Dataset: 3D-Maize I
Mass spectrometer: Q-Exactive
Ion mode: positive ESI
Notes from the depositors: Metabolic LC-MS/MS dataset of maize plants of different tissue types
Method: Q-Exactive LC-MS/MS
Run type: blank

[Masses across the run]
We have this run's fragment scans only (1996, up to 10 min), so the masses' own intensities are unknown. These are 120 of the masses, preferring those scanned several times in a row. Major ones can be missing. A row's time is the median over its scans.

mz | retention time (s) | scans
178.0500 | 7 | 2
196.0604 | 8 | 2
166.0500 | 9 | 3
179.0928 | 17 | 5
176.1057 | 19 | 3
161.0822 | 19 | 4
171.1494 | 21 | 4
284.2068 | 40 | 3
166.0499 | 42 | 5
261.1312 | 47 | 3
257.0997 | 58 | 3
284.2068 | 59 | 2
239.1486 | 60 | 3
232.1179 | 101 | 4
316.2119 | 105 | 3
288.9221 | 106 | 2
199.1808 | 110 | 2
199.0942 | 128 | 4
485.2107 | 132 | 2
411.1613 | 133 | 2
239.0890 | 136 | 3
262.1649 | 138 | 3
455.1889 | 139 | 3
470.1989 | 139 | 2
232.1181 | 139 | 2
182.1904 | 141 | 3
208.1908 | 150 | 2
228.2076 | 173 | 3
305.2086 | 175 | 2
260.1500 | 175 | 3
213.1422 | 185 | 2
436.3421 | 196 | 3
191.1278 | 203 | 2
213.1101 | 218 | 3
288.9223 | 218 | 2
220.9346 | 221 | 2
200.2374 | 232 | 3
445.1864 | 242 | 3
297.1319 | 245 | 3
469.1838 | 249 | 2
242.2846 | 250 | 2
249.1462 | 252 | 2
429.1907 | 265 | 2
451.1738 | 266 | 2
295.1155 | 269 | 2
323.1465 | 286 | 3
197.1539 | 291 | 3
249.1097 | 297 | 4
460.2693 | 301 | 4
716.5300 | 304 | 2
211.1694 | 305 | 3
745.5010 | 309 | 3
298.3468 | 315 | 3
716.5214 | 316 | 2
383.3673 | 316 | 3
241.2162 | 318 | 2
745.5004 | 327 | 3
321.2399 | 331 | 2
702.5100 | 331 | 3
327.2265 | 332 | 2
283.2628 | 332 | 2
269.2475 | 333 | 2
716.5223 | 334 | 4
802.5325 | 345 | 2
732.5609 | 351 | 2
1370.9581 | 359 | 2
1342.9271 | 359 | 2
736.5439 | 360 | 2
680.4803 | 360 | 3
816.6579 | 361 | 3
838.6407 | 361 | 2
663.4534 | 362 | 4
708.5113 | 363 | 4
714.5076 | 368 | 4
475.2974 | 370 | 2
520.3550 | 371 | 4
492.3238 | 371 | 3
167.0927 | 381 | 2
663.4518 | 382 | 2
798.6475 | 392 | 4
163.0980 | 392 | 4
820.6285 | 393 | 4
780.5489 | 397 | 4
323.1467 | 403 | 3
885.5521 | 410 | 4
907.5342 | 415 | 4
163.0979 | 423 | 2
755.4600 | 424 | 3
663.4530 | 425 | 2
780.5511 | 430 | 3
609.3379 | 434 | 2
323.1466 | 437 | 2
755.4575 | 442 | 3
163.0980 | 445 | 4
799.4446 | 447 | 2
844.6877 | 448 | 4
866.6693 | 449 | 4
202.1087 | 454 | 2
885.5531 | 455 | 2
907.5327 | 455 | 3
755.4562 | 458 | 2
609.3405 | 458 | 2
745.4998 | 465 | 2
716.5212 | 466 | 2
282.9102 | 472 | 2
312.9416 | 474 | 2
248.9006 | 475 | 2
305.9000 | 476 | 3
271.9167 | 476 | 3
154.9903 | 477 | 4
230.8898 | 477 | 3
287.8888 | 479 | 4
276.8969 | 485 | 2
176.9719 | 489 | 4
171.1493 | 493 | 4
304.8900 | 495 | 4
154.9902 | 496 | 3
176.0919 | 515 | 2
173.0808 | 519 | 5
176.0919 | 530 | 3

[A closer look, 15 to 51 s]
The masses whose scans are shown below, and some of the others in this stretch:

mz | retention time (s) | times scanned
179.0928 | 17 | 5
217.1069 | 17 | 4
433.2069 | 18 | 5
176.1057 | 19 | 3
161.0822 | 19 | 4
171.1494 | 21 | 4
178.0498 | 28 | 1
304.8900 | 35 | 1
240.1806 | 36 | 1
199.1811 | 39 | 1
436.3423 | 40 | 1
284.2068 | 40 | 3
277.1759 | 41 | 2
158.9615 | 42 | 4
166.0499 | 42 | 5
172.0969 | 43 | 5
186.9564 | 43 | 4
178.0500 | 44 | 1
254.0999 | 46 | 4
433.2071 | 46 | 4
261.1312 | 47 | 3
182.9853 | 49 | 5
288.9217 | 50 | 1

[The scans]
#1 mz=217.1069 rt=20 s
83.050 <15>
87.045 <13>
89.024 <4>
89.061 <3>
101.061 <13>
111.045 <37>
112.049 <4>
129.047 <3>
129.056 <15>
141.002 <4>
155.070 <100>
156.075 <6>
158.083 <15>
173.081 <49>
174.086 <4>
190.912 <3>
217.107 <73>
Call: Tentative composition C9H14N4NaO+. A better scan would help confirm this.

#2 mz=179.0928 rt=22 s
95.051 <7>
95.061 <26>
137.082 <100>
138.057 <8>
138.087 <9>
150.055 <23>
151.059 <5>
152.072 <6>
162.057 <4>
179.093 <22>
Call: Tentative composition C8H11N4O+.
Annotated peaks: 95.061 = C5H7N2+; 137.082 = C6H9N4+; 150.055 = C6H6N4O+•; 179.093 = precursor

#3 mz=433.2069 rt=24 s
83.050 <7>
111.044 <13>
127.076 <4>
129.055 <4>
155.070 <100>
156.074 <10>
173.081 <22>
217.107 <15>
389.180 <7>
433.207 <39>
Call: Tentatively 1,4,7,14,17,20-hexaoxacyclohexacosane-8,13,21,26-tetrone, O=C1CCCCC(=O)OCCOCCOC(=O)CCCCC(=O)OCCOCCO1 (C20H32O10, [M+H]+). Likely class: Carboxylic acids and derivatives.
Annotated peaks: 83.050 = C5H7O+; 111.044 = C6H7O2+; 127.076 = C7H11O2+; 129.055 = C6H9O3+; 155.070 = C8H11O3+; 173.081 = C8H13O4+; 433.207 = precursor
Structure candidates for C20H32O10 [M+H]+, most likely first: 1,4,7,14,17,20-hexaoxacyclohexacosane-8,13,21,26-tetrone, O=C1CCCCC(=O)OCCOCCOC(=O)CCCCC(=O)OCCOCCO1: 0.67; something else: 0.33

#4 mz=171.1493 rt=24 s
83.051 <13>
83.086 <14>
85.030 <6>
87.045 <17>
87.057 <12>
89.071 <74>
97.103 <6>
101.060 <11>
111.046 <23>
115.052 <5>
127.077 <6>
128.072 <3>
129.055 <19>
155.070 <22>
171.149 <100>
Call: Tentative composition C9H19N2O+.

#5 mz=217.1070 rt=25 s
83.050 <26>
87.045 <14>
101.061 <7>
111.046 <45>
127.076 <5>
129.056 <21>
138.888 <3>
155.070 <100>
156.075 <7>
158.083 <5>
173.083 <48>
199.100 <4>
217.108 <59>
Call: Tentative composition C9H14N4NaO+. A better scan would help confirm this.

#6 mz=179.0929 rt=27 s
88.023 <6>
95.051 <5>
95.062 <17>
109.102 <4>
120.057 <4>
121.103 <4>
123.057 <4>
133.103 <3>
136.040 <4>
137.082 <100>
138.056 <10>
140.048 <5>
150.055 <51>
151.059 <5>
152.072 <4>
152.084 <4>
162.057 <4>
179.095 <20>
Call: Tentative composition C8H11N4O+.
Annotated peaks: 137.082 = C6H9N4+; 150.055 = C6H6N4O+•; 179.095 = precursor

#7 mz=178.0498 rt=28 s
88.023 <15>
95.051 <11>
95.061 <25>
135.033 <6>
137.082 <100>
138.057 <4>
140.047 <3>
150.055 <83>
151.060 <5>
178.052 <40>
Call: Tentative composition C9H8NO3+. Much of the strong signal is not assigned to this ion.

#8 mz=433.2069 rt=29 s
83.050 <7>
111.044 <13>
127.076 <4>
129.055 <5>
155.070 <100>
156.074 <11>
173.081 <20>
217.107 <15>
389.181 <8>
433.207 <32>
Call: Tentatively 1,4,7,14,17,20-hexaoxacyclohexacosane-8,13,21,26-tetrone, O=C1CCCCC(=O)OCCOCCOC(=O)CCCCC(=O)OCCOCCO1 (C20H32O10, [M+H]+). Likely class: Carboxylic acids and derivatives.
Annotated peaks: 83.050 = C5H7O+; 111.044 = C6H7O2+; 129.055 = C6H9O3+; 155.070 = C8H11O3+; 173.081 = C8H13O4+; 217.107 = C10H17O5+; 389.181 = C18H29O9+; 433.207 = precursor
Structure candidates for C20H32O10 [M+H]+, most likely first: 1,4,7,14,17,20-hexaoxacyclohexacosane-8,13,21,26-tetrone, O=C1CCCCC(=O)OCCOCCOC(=O)CCCCC(=O)OCCOCCO1: 0.67; something else: 0.33

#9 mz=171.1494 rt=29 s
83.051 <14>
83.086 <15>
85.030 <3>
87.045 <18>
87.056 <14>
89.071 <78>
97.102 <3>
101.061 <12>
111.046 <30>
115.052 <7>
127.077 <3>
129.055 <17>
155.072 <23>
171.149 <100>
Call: Tentative composition C9H19N2O+.

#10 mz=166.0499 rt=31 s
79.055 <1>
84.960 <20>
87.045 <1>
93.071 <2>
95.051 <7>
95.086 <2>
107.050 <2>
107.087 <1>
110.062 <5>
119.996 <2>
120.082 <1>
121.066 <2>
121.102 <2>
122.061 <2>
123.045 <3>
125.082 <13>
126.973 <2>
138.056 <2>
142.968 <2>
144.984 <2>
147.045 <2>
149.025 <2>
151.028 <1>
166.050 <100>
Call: Tentative composition C8H8NO3+.

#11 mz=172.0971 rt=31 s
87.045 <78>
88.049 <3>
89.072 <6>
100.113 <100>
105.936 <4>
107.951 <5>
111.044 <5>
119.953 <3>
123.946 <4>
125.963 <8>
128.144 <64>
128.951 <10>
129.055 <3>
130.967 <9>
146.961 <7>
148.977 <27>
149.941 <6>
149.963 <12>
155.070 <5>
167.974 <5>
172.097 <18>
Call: C8H14NO3+; most likely C8H13NO3 as [M+H]+. No structure assigned.
Annotated peaks: 87.045 = C4H7O2+; 100.113 = C6H14N+; 111.044 = C6H7O2+; 155.070 = C8H11O3+; 172.097 = precursor

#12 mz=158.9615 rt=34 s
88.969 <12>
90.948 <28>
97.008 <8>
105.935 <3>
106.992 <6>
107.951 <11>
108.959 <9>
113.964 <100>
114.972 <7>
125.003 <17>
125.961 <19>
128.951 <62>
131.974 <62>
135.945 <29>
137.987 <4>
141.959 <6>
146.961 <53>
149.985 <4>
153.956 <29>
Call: Likely salt cluster ion.

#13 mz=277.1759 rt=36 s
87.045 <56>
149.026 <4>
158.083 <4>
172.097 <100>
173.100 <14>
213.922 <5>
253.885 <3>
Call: Tentative composition C12H25N2O5+.
Annotated peaks: 87.045 = C4H7O2+; 172.097 = C8H14NO3+

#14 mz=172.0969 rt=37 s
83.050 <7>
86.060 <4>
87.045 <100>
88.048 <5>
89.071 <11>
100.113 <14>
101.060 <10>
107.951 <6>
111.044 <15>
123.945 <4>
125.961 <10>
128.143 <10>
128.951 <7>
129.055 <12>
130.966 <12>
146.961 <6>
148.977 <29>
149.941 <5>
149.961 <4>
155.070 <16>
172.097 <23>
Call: Tentative composition C8H14NO3+.
Annotated peaks: 83.050 = C5H7O+; 86.060 = C4H8NO+; 87.045 = C4H7O2+; 100.113 = C6H14N+; 101.060 = C5H9O2+; 111.044 = C6H7O2+; 129.055 = C6H9O3+; 155.070 = C8H11O3+; 172.097 = precursor

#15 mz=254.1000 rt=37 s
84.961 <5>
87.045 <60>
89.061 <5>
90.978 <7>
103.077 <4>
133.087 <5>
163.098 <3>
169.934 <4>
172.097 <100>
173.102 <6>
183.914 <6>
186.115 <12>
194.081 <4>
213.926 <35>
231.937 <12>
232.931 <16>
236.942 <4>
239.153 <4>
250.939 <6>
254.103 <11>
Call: C10H17NNaO5+; most likely C10H17NO5 as [M+Na]+. No structure assigned. A better scan would help confirm this.
Annotated peaks: 87.045 = C4H7O2+; 89.061 = C4H9O2+; 133.087 = C6H13O3+; 172.097 = C8H14NO3+; 254.103 = precursor
Structure candidates for C10H17NO5 [M+Na]+, most likely first: 2-[acetyl(2-acetyloxyethyl)amino]ethyl acetate, CC(=O)OCCN(CCOC(C)=O)C(C)=O: 0.29; something else: 0.71

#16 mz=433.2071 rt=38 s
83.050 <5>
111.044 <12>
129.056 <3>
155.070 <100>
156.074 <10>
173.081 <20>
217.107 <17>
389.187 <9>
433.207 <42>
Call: Tentatively 1,4,7,14,17,20-hexaoxacyclohexacosane-8,13,21,26-tetrone, O=C1CCCCC(=O)OCCOCCOC(=O)CCCCC(=O)OCCOCCO1 (C20H32O10, [M+H]+). Likely class: Carboxylic acids and derivatives.
Annotated peaks: 83.050 = C5H7O+; 111.044 = C6H7O2+; 155.070 = C8H11O3+; 173.081 = C8H13O4+; 217.107 = C10H17O5+; 433.207 = precursor
Structure candidates for C20H32O10 [M+H]+, most likely first: 1,4,7,14,17,20-hexaoxacyclohexacosane-8,13,21,26-tetrone, O=C1CCCCC(=O)OCCOCCOC(=O)CCCCC(=O)OCCOCCO1: 0.67; something else: 0.33

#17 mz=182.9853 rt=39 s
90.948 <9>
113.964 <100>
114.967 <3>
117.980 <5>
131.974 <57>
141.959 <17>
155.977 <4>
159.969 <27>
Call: Likely inorganic or metal-containing ion.

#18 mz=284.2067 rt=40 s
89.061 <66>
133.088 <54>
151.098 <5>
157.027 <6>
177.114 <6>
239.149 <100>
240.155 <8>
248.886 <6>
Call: Tentative composition C12H30NO6+. A better scan would help confirm this.

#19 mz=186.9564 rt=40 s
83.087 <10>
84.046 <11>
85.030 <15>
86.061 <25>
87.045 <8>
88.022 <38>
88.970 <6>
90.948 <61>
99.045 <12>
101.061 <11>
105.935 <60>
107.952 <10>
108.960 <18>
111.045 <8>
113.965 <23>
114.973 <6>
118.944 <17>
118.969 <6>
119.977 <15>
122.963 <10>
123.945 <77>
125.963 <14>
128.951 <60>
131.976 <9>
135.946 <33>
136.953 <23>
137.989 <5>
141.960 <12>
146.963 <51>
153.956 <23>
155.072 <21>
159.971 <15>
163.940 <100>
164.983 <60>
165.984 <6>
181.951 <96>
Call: Likely inorganic or metal-containing ion.

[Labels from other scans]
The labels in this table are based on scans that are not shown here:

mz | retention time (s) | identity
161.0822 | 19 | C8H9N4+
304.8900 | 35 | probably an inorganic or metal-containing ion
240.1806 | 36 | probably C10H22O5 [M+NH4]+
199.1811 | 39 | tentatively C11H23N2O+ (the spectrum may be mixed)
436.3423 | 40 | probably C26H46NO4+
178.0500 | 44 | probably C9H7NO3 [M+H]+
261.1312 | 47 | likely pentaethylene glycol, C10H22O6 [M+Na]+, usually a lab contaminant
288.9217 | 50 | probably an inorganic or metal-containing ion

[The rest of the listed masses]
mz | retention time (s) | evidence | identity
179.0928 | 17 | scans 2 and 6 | tentatively C8H11N4O+
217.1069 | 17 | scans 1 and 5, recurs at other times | tentatively C9H14N4NaO+ (perhaps background, or a peak's tail)
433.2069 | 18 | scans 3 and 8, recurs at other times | tentatively 1,4,7,14,17,20-hexaoxacyclohexacosane-8,13,21,26-tetrone, C20H32O10 [M+H]+, usually a lab contaminant (perhaps background, or a peak's tail)
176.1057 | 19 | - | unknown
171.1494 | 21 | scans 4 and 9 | tentatively C9H19N2O+
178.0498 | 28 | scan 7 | tentatively C9H8NO3+ (the spectrum may be mixed)
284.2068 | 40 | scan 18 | tentatively C12H30NO6+
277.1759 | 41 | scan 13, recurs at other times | tentatively C12H25N2O5+ (perhaps background, or a peak's tail)
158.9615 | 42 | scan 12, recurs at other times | probably a salt cluster ion (perhaps background, or a peak's tail)
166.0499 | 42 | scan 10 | tentatively C8H8NO3+
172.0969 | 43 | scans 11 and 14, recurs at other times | probably C8H13NO3 [M+H]+ (perhaps background, or a peak's tail)
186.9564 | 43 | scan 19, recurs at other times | probably an inorganic or metal-containing ion (perhaps background, or a peak's tail)
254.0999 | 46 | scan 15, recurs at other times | probably C10H17NO5 [M+Na]+ (perhaps background, or a peak's tail)
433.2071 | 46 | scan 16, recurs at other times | tentatively 1,4,7,14,17,20-hexaoxacyclohexacosane-8,13,21,26-tetrone, C20H32O10 [M+H]+, usually a lab contaminant (perhaps background, or a peak's tail)
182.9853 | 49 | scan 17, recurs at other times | probably an inorganic or metal-containing ion (perhaps background, or a peak's tail)